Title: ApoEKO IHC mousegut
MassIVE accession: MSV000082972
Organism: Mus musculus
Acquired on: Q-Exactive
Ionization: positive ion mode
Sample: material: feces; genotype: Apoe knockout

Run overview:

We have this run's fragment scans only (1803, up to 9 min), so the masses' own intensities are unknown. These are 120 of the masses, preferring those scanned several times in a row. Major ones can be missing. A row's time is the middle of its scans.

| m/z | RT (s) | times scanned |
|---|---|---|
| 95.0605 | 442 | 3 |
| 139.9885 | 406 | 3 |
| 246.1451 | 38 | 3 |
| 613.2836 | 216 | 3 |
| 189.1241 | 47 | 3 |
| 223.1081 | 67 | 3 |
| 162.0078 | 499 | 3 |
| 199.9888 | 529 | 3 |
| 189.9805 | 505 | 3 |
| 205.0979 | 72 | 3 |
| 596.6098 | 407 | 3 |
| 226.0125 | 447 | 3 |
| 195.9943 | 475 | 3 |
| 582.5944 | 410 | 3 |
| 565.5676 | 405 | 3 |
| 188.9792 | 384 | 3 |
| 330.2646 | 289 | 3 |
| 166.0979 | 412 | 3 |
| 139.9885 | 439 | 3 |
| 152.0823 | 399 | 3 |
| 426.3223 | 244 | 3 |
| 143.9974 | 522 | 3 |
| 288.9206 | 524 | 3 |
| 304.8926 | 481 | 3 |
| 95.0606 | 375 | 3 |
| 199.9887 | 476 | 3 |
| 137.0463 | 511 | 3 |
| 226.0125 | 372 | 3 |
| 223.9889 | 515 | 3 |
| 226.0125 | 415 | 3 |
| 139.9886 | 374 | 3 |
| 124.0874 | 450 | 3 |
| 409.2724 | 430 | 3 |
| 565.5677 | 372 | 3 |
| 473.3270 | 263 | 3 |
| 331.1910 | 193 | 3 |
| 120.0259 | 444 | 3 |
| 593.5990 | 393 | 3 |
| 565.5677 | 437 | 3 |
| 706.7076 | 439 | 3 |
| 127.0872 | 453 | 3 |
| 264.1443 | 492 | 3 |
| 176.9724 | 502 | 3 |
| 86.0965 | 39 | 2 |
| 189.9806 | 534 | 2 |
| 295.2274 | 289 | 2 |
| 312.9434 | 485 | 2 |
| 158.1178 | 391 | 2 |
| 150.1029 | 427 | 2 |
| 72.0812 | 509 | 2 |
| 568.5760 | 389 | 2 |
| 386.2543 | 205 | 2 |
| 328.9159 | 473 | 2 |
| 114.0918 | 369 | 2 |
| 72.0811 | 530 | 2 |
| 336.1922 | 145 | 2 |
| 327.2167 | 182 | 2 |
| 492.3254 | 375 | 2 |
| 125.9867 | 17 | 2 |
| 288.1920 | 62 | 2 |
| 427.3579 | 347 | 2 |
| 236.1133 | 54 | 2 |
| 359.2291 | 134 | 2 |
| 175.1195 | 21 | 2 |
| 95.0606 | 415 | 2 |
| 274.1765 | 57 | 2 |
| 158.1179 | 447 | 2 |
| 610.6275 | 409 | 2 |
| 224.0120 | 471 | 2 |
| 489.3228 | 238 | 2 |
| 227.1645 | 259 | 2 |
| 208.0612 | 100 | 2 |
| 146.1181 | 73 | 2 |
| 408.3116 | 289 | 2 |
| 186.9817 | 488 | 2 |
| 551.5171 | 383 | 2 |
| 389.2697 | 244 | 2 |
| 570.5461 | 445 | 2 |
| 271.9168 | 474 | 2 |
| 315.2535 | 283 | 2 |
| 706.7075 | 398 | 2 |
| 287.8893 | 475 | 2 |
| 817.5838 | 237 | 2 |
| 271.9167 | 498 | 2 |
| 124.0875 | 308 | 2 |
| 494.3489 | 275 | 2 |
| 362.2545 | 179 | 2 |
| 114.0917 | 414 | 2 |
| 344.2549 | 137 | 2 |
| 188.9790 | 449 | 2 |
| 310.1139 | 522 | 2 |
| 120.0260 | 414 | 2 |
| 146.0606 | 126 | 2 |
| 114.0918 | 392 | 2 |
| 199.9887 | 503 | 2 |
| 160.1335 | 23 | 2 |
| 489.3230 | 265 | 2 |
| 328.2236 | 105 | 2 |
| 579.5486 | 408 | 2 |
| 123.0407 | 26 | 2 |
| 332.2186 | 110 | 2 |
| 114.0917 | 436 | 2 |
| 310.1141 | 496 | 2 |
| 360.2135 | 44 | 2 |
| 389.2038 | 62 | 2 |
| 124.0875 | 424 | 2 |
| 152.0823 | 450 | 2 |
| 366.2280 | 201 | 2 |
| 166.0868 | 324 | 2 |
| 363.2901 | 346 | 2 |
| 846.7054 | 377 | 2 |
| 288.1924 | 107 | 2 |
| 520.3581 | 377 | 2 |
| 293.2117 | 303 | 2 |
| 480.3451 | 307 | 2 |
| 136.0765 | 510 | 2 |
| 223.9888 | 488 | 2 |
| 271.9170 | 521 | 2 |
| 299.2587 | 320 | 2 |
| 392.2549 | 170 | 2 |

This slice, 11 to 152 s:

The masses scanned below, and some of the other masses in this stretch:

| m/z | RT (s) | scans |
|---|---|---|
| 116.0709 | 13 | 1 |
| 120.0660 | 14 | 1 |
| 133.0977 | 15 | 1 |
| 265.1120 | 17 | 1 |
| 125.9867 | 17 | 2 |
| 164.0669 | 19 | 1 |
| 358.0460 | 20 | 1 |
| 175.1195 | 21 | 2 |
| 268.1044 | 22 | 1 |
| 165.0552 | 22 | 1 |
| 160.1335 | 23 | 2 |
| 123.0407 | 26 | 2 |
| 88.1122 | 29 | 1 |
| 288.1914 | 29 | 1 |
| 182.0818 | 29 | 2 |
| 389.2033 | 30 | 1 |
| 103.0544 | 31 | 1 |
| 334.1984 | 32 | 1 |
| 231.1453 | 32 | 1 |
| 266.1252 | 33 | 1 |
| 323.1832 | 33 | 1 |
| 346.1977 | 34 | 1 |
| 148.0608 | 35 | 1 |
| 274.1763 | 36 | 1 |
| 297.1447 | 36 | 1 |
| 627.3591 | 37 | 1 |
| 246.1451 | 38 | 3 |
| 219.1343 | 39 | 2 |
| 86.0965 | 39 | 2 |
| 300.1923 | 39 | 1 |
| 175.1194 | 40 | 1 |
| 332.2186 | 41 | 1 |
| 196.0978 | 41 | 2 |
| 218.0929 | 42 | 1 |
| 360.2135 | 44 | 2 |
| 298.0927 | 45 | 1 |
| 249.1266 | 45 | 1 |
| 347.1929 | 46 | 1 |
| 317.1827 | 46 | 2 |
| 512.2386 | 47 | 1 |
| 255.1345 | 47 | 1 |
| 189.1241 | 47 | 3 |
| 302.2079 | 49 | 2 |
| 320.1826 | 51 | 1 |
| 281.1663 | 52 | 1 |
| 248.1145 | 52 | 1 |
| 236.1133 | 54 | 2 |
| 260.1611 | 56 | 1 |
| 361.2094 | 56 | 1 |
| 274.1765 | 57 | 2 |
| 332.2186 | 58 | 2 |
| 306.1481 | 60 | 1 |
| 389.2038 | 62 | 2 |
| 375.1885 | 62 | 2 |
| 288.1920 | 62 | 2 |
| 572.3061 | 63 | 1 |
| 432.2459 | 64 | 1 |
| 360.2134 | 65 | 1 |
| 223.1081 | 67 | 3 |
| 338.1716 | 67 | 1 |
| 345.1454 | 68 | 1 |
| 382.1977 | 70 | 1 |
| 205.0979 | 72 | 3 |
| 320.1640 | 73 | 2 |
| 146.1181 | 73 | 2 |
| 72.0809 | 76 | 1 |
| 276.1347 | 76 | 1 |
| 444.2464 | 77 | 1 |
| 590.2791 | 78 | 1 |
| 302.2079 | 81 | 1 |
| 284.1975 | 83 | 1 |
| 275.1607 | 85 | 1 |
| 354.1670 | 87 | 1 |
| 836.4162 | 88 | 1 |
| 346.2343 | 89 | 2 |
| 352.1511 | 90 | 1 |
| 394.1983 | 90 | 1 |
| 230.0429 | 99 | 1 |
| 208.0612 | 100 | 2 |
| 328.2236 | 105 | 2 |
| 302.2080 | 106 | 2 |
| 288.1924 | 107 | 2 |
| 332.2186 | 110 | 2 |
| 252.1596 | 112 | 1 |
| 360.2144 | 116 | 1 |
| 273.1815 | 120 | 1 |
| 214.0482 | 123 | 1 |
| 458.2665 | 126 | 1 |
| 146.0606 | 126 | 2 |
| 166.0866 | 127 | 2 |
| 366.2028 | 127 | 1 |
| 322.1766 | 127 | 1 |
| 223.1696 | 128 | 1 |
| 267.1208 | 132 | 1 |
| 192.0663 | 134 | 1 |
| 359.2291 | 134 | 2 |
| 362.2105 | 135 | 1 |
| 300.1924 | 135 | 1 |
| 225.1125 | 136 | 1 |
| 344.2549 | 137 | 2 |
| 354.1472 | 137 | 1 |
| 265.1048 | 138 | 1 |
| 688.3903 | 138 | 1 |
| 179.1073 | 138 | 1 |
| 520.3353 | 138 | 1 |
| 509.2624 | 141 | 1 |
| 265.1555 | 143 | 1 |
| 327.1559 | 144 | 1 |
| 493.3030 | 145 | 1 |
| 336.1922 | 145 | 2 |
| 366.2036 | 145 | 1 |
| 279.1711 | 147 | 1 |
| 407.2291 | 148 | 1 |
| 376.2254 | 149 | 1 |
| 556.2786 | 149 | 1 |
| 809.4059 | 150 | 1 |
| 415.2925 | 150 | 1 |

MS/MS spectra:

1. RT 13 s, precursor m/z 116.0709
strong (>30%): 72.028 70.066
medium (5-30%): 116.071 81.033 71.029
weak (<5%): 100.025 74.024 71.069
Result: Peaks explained: 81.033 C5H5O+, 70.066 C4H8N+. Composition C5H10NO2+; not identified further. Likely class: Carboxylic acids and derivatives. May be an in-source fragment.

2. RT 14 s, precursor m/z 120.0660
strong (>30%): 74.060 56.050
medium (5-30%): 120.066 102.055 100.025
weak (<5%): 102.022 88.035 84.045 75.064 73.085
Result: Fragments: 102.055 C4H8NO2+, 84.045 C4H6NO+, 74.060 C3H8NO+, 56.050 C3H6N+. C4H10NO3+; most likely C4H9NO3 as [M+H]+. No structure assigned. Likely class: Carboxylic acids and derivatives.
Candidates for C4H9NO3 [M+H]+, with the chance of each: threonine, CC(O)C(N)C(=O)O 16% | not listed 84%

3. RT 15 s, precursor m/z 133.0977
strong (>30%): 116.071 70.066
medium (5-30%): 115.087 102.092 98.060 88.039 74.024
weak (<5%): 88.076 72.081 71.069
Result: Precursor loses NH3 to 116.071, H2O to 115.087, C2H7N to 88.039, C3H9N to 74.024. Assigned ions: 116.071 C5H10NO2+, 74.024 C2H4NO2+, 70.066 C4H8N+. [M+H]+ of C5H12N2O2, probably Ornithine, NCCCC(N)C(=O)O. Likely class: Carboxylic acids and derivatives.
Candidates for C5H12N2O2 [M+H]+, with the chance of each: Ornithine, NCCCC(N)C(=O)O 79% | not listed 21%

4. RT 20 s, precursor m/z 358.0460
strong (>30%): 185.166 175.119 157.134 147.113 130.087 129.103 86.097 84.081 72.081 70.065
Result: Small ions: 147.113 C6H15N2O2+, 130.087 C6H12NO2+, 86.097 C5H12N+, 84.081 C5H10N+, 70.065 C4H8N+. Often a marker: 86.097 (leucine or isoleucine immonium), 84.081 (lysine or pipecolate immonium), 70.065 (proline immonium); isomers are possible. No confident formula. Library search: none.

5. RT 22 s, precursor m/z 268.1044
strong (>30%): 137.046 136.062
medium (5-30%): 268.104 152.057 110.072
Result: Assigned product ions: 137.046 C5H5N4O+, 136.062 C5H6N5+. Adenosine, Nc1ncnc2c1ncn2C1OC(CO)C(O)C1O; C10H13N5O4, [M+H]+. No standard was run. Likely class: Purine nucleosides.
Candidates for C10H13N5O4 [M+H]+, with the chance of each: Adenosine, Nc1ncnc2c1ncn2C1OC(CO)C(O)C1O 90% | not listed 10%

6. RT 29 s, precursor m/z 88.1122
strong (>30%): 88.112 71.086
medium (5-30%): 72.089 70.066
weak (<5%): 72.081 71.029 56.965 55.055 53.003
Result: Composition C5H14N+; not identified further. Likely class: Organonitrogen compounds.

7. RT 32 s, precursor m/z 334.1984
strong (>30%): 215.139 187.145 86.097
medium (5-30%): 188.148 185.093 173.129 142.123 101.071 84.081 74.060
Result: Assigned ions: 187.145 C9H19N2O2+, 86.097 C5H12N+. C14H28N3O6+; most likely C14H27N3O6 as [M+H]+. No structure assigned. Likely class: Polypeptides.
Candidates for C14H27N3O6 [M+H]+, with the chance of each: Thr-Leu-Thr, CC(C)CC(NC(=O)C(N)C(C)O)C(=O)NC(C(=O)O)C(C)O 19% | Thr-Ile-Thr, CCC(C)C(NC(=O)C(N)C(C)O)C(=O)NC(C(=O)O)C(C)O 11% | not listed 70%

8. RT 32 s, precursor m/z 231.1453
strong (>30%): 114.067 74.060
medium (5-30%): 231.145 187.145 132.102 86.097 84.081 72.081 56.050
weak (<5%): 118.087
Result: Assigned product ions: 114.067 C4H8N3O+, 74.060 C3H8NO+. C9H19N4O3+; most likely C9H18N4O3 as [M+H]+. No structure assigned. Likely class: Carboxylic acids and derivatives.
Candidates for C9H18N4O3 [M+H]+, with the chance of each: CC(C)C(NC(=O)CN(C)C(=N)N)C(=O)O 21% | CC(NC(=N)N)C(=O)NC(C(=O)O)C(C)C (in silico) 6% | not listed 73%

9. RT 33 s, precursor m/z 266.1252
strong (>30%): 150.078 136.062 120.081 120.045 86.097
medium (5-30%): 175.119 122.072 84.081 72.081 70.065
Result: Fragment formulas: 150.078 C6H8N5+, 136.062 C5H6N5+, 120.081 C8H10N+, 120.045 C7H6NO+. C11H16N5O3+; most likely C11H15N5O3 as [M+H]+. No structure assigned. Likely class: Purine nucleosides.

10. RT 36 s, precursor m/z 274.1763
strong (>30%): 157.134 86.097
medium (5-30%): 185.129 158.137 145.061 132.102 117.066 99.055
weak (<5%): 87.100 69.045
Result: Assigned ions: 185.129 C9H17N2O2+, 157.134 C8H17N2O+, 145.061 C5H9N2O3+, 132.102 C6H14NO2+, 117.066 C4H9N2O2+, 86.097 C5H12N+. C12H24N3O4+; most likely C12H23N3O4 as [M+H]+. No structure assigned. Likely class: Polypeptides.
Candidates for C12H23N3O4 [M+H]+, with the chance of each: Ile-Ala-Ala, CCC(C)C(N)C(=O)NC(C)C(=O)NC(C)C(=O)O 13% | Leu-Ala-Ala, CC(C)CC(N)C(=O)NC(C)C(=O)NC(C)C(=O)O 7% | Ala-Ile-Ala, CCC(C)C(NC(=O)C(C)N)C(=O)NC(C)C(=O)O 5% | Ala-Leu-Ala, CC(C)CC(NC(=O)C(C)N)C(=O)NC(C)C(=O)O 3% | not listed 72%

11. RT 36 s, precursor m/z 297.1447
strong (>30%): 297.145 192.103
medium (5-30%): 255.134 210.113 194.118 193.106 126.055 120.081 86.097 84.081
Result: Fragment formulas: 255.134 C12H19N2O4+, 210.113 C11H16NO3+, 192.103 C11H14NO2+, 84.081 C5H10N+. C14H21N2O5+; most likely C14H20N2O5 as [M+H]+. No structure assigned. Likely class: Carboxylic acids and derivatives.
Candidates for C14H20N2O5 [M+H]+, with the chance of each: CC(=O)NC(CCCCn1cc(O)c(=O)cc1C)C(=O)O (in silico) 10% | CC(=O)NC(CCCCn1ccc(=O)c(O)c1C)C(=O)O (in silico) 5% | CC(=O)NC(CCCCNCC(=O)c1ccco1)C(=O)O (in silico) 3% | not listed 82%

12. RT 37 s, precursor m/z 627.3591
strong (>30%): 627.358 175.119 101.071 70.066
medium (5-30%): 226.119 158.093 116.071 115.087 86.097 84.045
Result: Peaks explained: 175.119 C6H15N4O2+, 101.071 C4H9N2O+, 70.066 C4H8N+. C26H47N10O8+; most likely C26H46N10O8 as [M+H]+. No structure assigned. Likely class: Polypeptides.

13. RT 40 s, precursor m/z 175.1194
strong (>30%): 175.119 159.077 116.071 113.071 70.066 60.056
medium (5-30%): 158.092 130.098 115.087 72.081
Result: Assigned product ions: 130.098 C5H12N3O+, 116.071 C5H10NO2+, 113.071 C5H9N2O+, 70.066 C4H8N+. Composition C6H15N4O2+; not identified further. Likely class: Carboxylic acids and derivatives.

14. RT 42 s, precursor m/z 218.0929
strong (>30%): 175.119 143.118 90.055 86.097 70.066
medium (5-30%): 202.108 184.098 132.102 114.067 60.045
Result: Small ions: 143.118 C7H15N2O+, 90.055 C3H8NO2+, 86.097 C5H12N+, 70.066 C4H8N+, 60.045 C2H6NO+. Often a marker: 86.097 (leucine or isoleucine immonium), 70.066 (proline immonium); isomers are possible. No confident formula. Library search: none.

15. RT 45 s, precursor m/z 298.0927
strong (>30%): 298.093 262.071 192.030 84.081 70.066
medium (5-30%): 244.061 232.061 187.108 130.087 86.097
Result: Peaks explained: 262.071 C13H12NO5+, 244.061 C13H10NO4+, 192.030 C9H6NO4+, 86.097 C5H12N+, 84.081 C5H10N+, 70.066 C4H8N+. C13H16NO7+; most likely C13H15NO7 as [M+H]+. No structure assigned.

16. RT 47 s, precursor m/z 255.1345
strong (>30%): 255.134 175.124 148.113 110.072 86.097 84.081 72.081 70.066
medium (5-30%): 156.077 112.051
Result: Assigned product ions: 175.124 C11H15N2+, 148.113 C10H14N+, 84.081 C5H10N+. C12H19N2O4+; most likely C12H18N2O4 as [M+H]+. No structure assigned.

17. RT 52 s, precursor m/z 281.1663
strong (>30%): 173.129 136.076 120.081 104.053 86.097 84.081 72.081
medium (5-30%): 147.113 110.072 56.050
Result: Small ions: 173.129 C8H17N2O2+, 136.076 C8H10NO+, 86.097 C5H12N+, 84.081 C5H10N+, 72.081 C4H10N+. Often a marker: 136.076 (tyrosine immonium), 86.097 (leucine or isoleucine immonium), 84.081 (lysine or pipecolate immonium); isomers are possible. No confident formula. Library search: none.

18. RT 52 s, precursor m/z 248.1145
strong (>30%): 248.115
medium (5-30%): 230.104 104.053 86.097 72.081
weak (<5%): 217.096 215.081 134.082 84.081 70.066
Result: Assigned ions: 230.104 C11H12N5O+, 84.081 C5H10N+, 72.081 C4H10N+. C11H14N5O2+; most likely C11H13N5O2 as [M+H]+. No structure assigned.

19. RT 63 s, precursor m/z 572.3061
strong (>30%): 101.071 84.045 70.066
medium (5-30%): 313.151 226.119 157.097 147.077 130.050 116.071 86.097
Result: Fragments: 147.077 C5H11N2O3+, 101.071 C4H9N2O+, 84.045 C4H6NO+, 70.066 C4H8N+. C24H42N7O9+; most likely C24H41N7O9 as [M+H]+. No structure assigned. Likely class: Polypeptides.

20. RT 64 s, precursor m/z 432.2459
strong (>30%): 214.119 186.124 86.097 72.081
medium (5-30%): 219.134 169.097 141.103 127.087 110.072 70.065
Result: Assigned ions: 214.119 C9H16N3O3+, 186.124 C8H16N3O2+, 86.097 C5H12N+. C18H34N5O7+; most likely C18H33N5O7 as [M+H]+. No structure assigned.
Candidates for C18H33N5O7 [M+H]+, with the chance of each: CC(C)CC(NC(=O)C(NC(=O)C(N)CC(N)=O)C(C)C)C(=O)NC(CO)C(=O)O (in silico) 12% | not listed 88%

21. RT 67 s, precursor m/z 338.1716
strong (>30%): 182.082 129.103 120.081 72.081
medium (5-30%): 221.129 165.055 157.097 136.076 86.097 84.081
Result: Assigned ions: 129.103 C6H13N2O+, 120.081 C8H10N+, 72.081 C4H10N+. C16H24N3O5+; most likely C16H23N3O5 as [M+H]+. No structure assigned.
Candidates for C16H23N3O5 [M+H]+, with the chance of each: Gly-Val-Tyr, CC(C)C(NC(=O)CN)C(=O)NC(Cc1ccc(O)cc1)C(=O)O 19% | Val-Gly-Tyr, CC(C)C(N)C(=O)NCC(=O)NC(Cc1ccc(O)cc1)C(=O)O 4% | not listed 77%

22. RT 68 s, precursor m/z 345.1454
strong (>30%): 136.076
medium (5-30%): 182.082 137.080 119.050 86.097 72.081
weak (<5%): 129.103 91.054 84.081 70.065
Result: Marker ions: 136.076 tyrosine immonium, 91.054 benzyl/tropylium. Level 3: C18H20N2O5 | [M+H]+ | Tyr-Tyr or isomer | NC(Cc1ccc(O)cc1)C(=O)NC(Cc1ccc(O)cc1)C(=O)O. Class: Carboxylic acids and derivatives.

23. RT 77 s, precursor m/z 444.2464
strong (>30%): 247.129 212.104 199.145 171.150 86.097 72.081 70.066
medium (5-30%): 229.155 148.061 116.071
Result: Assigned ions: 247.129 C10H19N2O5+, 199.145 C10H19N2O2+, 171.150 C9H19N2O+, 86.097 C5H12N+, 72.081 C4H10N+, 70.066 C4H8N+. C19H34N5O7+; most likely C19H33N5O7 as [M+H]+. No structure assigned.

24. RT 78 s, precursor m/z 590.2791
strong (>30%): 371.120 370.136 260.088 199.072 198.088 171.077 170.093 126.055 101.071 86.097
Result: Assigned product ions: 371.120 C14H19N4O8+, 198.088 C8H12N3O3+, 86.097 C5H12N+. C23H40N7O11+; most likely C23H39N7O11 as [M+H]+. No structure assigned. Likely class: Carboxylic acids and derivatives.

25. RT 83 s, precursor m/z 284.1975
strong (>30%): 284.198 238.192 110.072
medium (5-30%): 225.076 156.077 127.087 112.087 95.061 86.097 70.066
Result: Assigned ions: 238.192 C13H24N3O+, 156.077 C6H10N3O2+, 110.072 C5H8N3+, 70.066 C4H8N+. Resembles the [M+H]+ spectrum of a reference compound (CCCCCCCCC(=O)NC(Cc1c[nH]cn1)C(=O)O, m/z 296.1969); the precursor differs by -C. Ion C14H26N3O3+, neutral C14H25N3O3. The scaffold is a hypothesis.

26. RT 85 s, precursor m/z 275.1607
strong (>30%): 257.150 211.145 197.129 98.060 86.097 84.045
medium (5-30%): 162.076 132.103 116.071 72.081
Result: Peaks explained: 257.150 C12H21N2O4+, 98.060 C5H8NO+, 86.097 C5H12N+, 84.045 C4H6NO+. C12H23N2O5+; most likely C12H22N2O5 as [M+H]+. No structure assigned. Likely class: Carboxylic acids and derivatives.

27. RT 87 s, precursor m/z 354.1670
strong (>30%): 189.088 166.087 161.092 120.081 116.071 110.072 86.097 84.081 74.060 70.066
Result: Fragments: 189.088 C7H13N2O4+, 166.087 C9H12NO2+, 161.092 C6H13N2O3+, 120.081 C8H10N+. C16H24N3O6+; most likely C16H23N3O6 as [M+H]+. No structure assigned. Likely class: Polypeptides.
Candidates for C16H23N3O6 [M+H]+, with the chance of each: Thr-Ser-Phe, CC(O)C(N)C(=O)NC(CO)C(=O)NC(Cc1ccccc1)C(=O)O 51% | not listed 49%

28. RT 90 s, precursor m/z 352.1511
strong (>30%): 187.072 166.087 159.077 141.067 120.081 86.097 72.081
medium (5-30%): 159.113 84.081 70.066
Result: Fragment formulas: 166.087 C9H12NO2+, 141.067 C6H9N2O2+, 120.081 C8H10N+. [M+H]+ of C16H21N3O6; a weak lead is Ala-Asp-Phe, CC(N)C(=O)NC(CC(=O)O)C(=O)NC(Cc1ccccc1)C(=O)O or something close to it.

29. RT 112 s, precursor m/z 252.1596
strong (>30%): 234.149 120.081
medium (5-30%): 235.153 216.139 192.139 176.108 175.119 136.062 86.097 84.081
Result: Peaks explained: 234.149 C14H20NO2+, 120.081 C8H10N+. C14H22NO3+; most likely C14H21NO3 as [M+H]+. No structure assigned.

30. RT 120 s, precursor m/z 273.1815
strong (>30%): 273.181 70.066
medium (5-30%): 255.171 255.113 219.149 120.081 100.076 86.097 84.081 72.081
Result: Fragments: 255.171 C13H23N2O3+, 219.149 C13H19N2O+, 100.076 C5H10NO+, 86.097 C5H12N+, 84.081 C5H10N+, 70.066 C4H8N+. Tentative composition C13H25N2O4+.

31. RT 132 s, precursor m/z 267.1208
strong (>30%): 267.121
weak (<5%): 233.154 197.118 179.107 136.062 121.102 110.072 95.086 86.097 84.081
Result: Small ions: 136.062 C5H6N5+, 121.102 C9H13+, 95.086 C7H11+, 86.097 C5H12N+, 84.081 C5H10N+. Often a marker: 136.062 (protonated adenine), 86.097 (leucine or isoleucine immonium), 84.081 (lysine or pipecolate immonium); isomers are possible. No confident formula. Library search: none.

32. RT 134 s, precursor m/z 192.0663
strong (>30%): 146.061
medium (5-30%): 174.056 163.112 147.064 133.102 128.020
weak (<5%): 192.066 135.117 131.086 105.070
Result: Assigned product ions: 174.056 C10H8NO2+, 146.061 C9H8NO+. C10H10NO3+; most likely C10H9NO3 as [M+H]+. No structure assigned.
Candidates for C10H9NO3 [M+H]+, with the chance of each: 5-hydroxyindole-3-acetic acid, O=C(O)Cc1c[nH]c2ccc(O)cc12 43% | (2-oxo-2,3-dihydro-1H-indol-3-yl)acetic acid, O=C(O)CC1C(O)=Nc2ccccc21 12% | not listed 45%

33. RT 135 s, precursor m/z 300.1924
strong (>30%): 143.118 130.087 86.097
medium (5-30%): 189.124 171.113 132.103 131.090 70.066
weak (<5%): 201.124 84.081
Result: Assigned ions: 143.118 C7H15N2O+, 130.087 C6H12NO2+, 86.097 C5H12N+. C14H26N3O4+; most likely C14H25N3O4 as [M+H]+. No structure assigned.

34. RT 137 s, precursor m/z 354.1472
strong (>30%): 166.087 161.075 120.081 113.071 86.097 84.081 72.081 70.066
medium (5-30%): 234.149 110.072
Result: Ranked ion formulas (unconfirmed): C16H21FN3O5+, score 0.64. The first would be C16H20FN3O5 as [M+H]+. Assuming C16H21FN3O5+: fragments: 166.087 C9H12NO2+, 120.081 C8H10N+, 113.071 C5H9N2O+, 86.097 C5H12N+, 72.081 C4H10N+, 70.066 C4H8N+. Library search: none.

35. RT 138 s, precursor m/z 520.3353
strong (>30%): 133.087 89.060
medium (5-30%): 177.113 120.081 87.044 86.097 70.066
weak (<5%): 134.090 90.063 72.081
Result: Fragments: 177.113 C8H17O4+, 133.087 C6H13O3+, 89.060 C4H9O2+. Composition C22H50NO12+; not identified further. Likely class: Organooxygen compounds.

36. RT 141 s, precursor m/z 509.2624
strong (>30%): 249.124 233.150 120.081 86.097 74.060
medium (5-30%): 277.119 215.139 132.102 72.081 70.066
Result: Fragment formulas: 120.081 C8H10N+, 86.097 C5H12N+. C24H37N4O8+; most likely C24H36N4O8 as [M+H]+. No structure assigned.

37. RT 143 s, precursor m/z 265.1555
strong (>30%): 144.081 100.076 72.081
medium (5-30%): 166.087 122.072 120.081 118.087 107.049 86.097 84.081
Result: Fragment formulas: 100.076 C5H10NO+, 72.081 C4H10N+. C14H21N2O3+; most likely C14H20N2O3 as [M+H]+. No structure assigned. Likely class: Carboxylic acids and derivatives.
Candidates for C14H20N2O3 [M+H]+, with the chance of each: Valylphenylalanine, CC(C)C(N)C(=O)NC(Cc1ccccc1)C(=O)O 35% | not listed 65%

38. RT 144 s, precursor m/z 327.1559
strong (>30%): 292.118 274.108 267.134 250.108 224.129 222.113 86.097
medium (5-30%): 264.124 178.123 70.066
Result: Assigned product ions: 292.118 C15H18NO5+, 250.108 C13H16NO4+, 222.113 C12H16NO3+, 86.097 C5H12N+. Level 4: C15H22N2O6 | [M+H]+.

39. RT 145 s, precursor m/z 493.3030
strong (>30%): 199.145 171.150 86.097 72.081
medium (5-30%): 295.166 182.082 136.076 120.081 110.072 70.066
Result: Fragments: 86.097 C5H12N+, 72.081 C4H10N+. C25H41N4O6+; most likely C25H40N4O6 as [M+H]+. No structure assigned. Likely class: Polypeptides.
Candidates for C25H40N4O6 [M+H]+, with the chance of each: CCC(C)C(NC(=O)C(NC(=O)C(N)C(C)C)C(C)C)C(=O)NC(Cc1ccc(O)cc1)C(=O)O (in silico) 13% | CC(C)CC(NC(=O)C(NC(=O)C(N)C(C)C)C(C)C)C(=O)NC(Cc1ccc(O)cc1)C(=O)O (in silico) 4% | not listed 83%

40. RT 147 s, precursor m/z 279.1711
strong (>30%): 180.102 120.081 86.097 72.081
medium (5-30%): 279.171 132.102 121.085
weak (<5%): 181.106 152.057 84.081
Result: C15H23N2O3+; most likely C15H22N2O3 as [M+H]+. No structure assigned. Likely class: Carboxylic acids and derivatives.

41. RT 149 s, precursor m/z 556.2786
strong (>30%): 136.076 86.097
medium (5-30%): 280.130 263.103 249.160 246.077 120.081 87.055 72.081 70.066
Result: Fragment formulas: 249.160 C14H21N2O2+, 136.076 C8H10NO+, 86.097 C5H12N+. C28H38N5O7+; most likely C28H37N5O7 as [M+H]+. No structure assigned. Likely class: Polypeptides.
Candidates for C28H37N5O7 [M+H]+, with the chance of each: CCC(C)C(N)C(=O)NC(Cc1ccc(O)cc1)C(=O)NC(CC(N)=O)C(=O)NC(Cc1ccccc1)C(=O)O (in silico) 12% | not listed 88%

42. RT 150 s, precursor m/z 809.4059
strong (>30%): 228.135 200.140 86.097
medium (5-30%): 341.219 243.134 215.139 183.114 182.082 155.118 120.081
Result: Peaks explained: 200.140 C9H18N3O2+, 86.097 C5H12N+. C36H57N8O13+; most likely C36H56N8O13 as [M+H]+. No structure assigned. Likely class: Carboxylic acids and derivatives.

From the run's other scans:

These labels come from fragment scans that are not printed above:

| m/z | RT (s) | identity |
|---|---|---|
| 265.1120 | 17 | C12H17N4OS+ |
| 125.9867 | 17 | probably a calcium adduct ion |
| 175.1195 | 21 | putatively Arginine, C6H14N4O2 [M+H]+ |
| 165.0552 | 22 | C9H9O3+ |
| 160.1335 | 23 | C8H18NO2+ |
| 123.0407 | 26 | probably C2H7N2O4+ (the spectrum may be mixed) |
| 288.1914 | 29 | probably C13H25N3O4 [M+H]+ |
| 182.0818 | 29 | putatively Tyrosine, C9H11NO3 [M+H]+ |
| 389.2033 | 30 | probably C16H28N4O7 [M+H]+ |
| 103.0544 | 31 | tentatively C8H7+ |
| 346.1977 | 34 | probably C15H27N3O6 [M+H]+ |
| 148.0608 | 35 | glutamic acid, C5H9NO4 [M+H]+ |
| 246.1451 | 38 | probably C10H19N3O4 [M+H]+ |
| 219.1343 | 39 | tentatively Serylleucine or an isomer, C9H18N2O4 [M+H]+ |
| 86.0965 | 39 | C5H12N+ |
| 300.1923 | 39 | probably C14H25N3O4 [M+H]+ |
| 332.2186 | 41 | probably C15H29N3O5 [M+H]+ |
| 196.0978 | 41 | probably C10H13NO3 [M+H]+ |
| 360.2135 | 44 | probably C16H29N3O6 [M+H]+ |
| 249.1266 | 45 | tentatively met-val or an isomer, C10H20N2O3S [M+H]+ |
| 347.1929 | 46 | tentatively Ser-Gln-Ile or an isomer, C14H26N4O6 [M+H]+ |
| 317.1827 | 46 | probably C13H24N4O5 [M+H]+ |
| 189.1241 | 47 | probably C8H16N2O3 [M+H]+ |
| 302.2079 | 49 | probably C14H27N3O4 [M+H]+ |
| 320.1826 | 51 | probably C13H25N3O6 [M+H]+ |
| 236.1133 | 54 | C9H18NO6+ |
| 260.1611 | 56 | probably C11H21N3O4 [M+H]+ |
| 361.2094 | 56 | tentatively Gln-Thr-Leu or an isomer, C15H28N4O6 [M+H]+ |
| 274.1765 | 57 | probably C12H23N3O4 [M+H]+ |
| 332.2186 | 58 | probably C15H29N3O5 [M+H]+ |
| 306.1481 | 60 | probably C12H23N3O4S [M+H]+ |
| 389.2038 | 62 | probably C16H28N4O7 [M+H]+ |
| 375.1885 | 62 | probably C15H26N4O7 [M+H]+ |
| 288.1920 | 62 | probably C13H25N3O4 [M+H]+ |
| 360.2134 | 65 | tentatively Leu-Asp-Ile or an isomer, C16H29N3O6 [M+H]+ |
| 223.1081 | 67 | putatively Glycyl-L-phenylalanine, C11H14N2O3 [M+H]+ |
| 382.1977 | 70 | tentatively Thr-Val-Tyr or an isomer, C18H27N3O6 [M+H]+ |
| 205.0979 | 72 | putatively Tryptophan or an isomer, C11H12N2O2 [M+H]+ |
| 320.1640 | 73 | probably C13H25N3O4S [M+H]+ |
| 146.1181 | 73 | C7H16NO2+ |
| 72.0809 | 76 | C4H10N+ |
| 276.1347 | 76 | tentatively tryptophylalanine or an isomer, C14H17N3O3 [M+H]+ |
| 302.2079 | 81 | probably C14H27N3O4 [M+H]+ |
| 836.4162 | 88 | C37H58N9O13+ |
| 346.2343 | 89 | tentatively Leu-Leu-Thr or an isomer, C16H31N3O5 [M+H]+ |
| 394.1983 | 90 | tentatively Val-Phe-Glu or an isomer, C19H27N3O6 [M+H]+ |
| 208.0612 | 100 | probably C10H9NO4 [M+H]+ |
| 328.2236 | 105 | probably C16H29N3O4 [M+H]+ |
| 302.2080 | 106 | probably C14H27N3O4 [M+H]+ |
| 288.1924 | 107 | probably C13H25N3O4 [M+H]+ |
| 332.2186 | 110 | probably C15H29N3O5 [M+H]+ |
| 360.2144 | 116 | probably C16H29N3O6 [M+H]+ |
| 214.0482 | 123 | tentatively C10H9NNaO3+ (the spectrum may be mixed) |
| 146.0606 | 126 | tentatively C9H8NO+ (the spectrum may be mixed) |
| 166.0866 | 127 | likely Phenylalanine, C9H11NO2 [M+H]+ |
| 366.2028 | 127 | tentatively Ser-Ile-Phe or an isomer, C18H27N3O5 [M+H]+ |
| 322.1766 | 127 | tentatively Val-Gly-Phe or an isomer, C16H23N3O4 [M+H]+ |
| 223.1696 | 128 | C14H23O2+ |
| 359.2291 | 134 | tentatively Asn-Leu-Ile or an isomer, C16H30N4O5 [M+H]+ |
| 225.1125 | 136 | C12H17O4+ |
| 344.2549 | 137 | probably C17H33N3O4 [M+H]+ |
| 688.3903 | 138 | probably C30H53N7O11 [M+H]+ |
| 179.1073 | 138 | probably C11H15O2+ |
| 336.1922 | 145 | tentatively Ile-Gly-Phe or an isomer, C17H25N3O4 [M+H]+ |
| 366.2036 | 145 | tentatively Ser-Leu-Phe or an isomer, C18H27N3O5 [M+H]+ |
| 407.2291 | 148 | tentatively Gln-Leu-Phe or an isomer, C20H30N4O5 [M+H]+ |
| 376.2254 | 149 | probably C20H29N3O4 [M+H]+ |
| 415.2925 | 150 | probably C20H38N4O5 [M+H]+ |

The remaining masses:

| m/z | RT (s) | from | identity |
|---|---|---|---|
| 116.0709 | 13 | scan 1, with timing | probably [M+H-NH3]+ of the molecule that gives 133.0977 (likely Ornithine) |
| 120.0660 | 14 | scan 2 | probably C4H9NO3 [M+H]+ |
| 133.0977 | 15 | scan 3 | likely Ornithine, C5H12N2O2 [M+H]+ |
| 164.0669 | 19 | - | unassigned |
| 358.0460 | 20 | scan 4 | unassigned |
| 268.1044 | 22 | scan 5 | Adenosine, C10H13N5O4 [M+H]+ |
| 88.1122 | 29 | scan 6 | C5H14N+ |
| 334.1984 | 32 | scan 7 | probably C14H27N3O6 [M+H]+ |
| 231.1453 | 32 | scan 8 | probably C9H18N4O3 [M+H]+ |
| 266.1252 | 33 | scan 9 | probably C11H15N5O3 [M+H]+ |
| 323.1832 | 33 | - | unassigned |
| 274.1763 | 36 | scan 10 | probably C12H23N3O4 [M+H]+ |
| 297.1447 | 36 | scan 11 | probably C14H20N2O5 [M+H]+ |
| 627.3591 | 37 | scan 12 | probably C26H46N10O8 [M+H]+ |
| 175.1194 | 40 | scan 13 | C6H15N4O2+ |
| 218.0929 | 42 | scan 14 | unassigned |
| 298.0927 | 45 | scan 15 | probably C13H15NO7 [M+H]+ |
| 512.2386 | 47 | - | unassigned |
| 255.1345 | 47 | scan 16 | probably C12H18N2O4 [M+H]+ |
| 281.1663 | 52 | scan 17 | unassigned |
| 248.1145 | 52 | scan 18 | probably C11H13N5O2 [M+H]+ |
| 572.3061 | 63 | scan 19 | probably C24H41N7O9 [M+H]+ |
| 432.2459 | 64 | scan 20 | probably C18H33N5O7 [M+H]+ |
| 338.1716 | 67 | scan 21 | probably C16H23N3O5 [M+H]+ |
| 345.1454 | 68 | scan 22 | tentatively Tyr-Tyr or an isomer, C18H20N2O5 [M+H]+ |
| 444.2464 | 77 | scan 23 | probably C19H33N5O7 [M+H]+ |
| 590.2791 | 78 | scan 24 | probably C23H39N7O11 [M+H]+ |
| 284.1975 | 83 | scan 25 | probably C14H25N3O3 [M+H]+ |
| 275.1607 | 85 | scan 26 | probably C12H22N2O5 [M+H]+ |
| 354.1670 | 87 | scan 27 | probably C16H23N3O6 [M+H]+ |
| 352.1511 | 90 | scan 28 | tentatively Ala-Asp-Phe or an isomer, C16H21N3O6 [M+H]+ |
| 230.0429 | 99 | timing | probably [M+Na]+ of the molecule that gives 208.0612 (C10H9NO4) |
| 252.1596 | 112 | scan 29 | probably C14H21NO3 [M+H]+ |
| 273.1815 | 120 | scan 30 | tentatively C13H25N2O4+ |
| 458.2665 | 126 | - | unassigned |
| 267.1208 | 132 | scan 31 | unassigned |
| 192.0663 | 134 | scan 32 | probably C10H9NO3 [M+H]+ |
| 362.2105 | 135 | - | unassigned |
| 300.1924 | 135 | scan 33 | probably C14H25N3O4 [M+H]+ |
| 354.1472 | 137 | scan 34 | unassigned |
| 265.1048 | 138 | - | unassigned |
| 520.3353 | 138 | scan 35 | C22H50NO12+ |
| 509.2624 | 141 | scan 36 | probably C24H36N4O8 [M+H]+ |
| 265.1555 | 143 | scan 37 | probably C14H20N2O3 [M+H]+ |
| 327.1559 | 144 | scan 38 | probably C15H22N2O6 [M+H]+ |
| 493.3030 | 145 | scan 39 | probably C25H40N4O6 [M+H]+ |
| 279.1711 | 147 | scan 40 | probably C15H22N2O3 [M+H]+ |
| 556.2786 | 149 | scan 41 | probably C28H37N5O7 [M+H]+ |
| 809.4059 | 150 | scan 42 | probably C36H56N8O13 [M+H]+ |

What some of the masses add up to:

- At 15 s, 2 masses probably come from one molecule, likely Ornithine (C5H12N2O2): 133.0977 [M+H]+ and 116.0709 [M+H-NH3]+.
- At 100 s, 2 masses probably come from one molecule, C10H9NO4: 208.0612 [M+H]+ and 230.0429 [M+Na]+.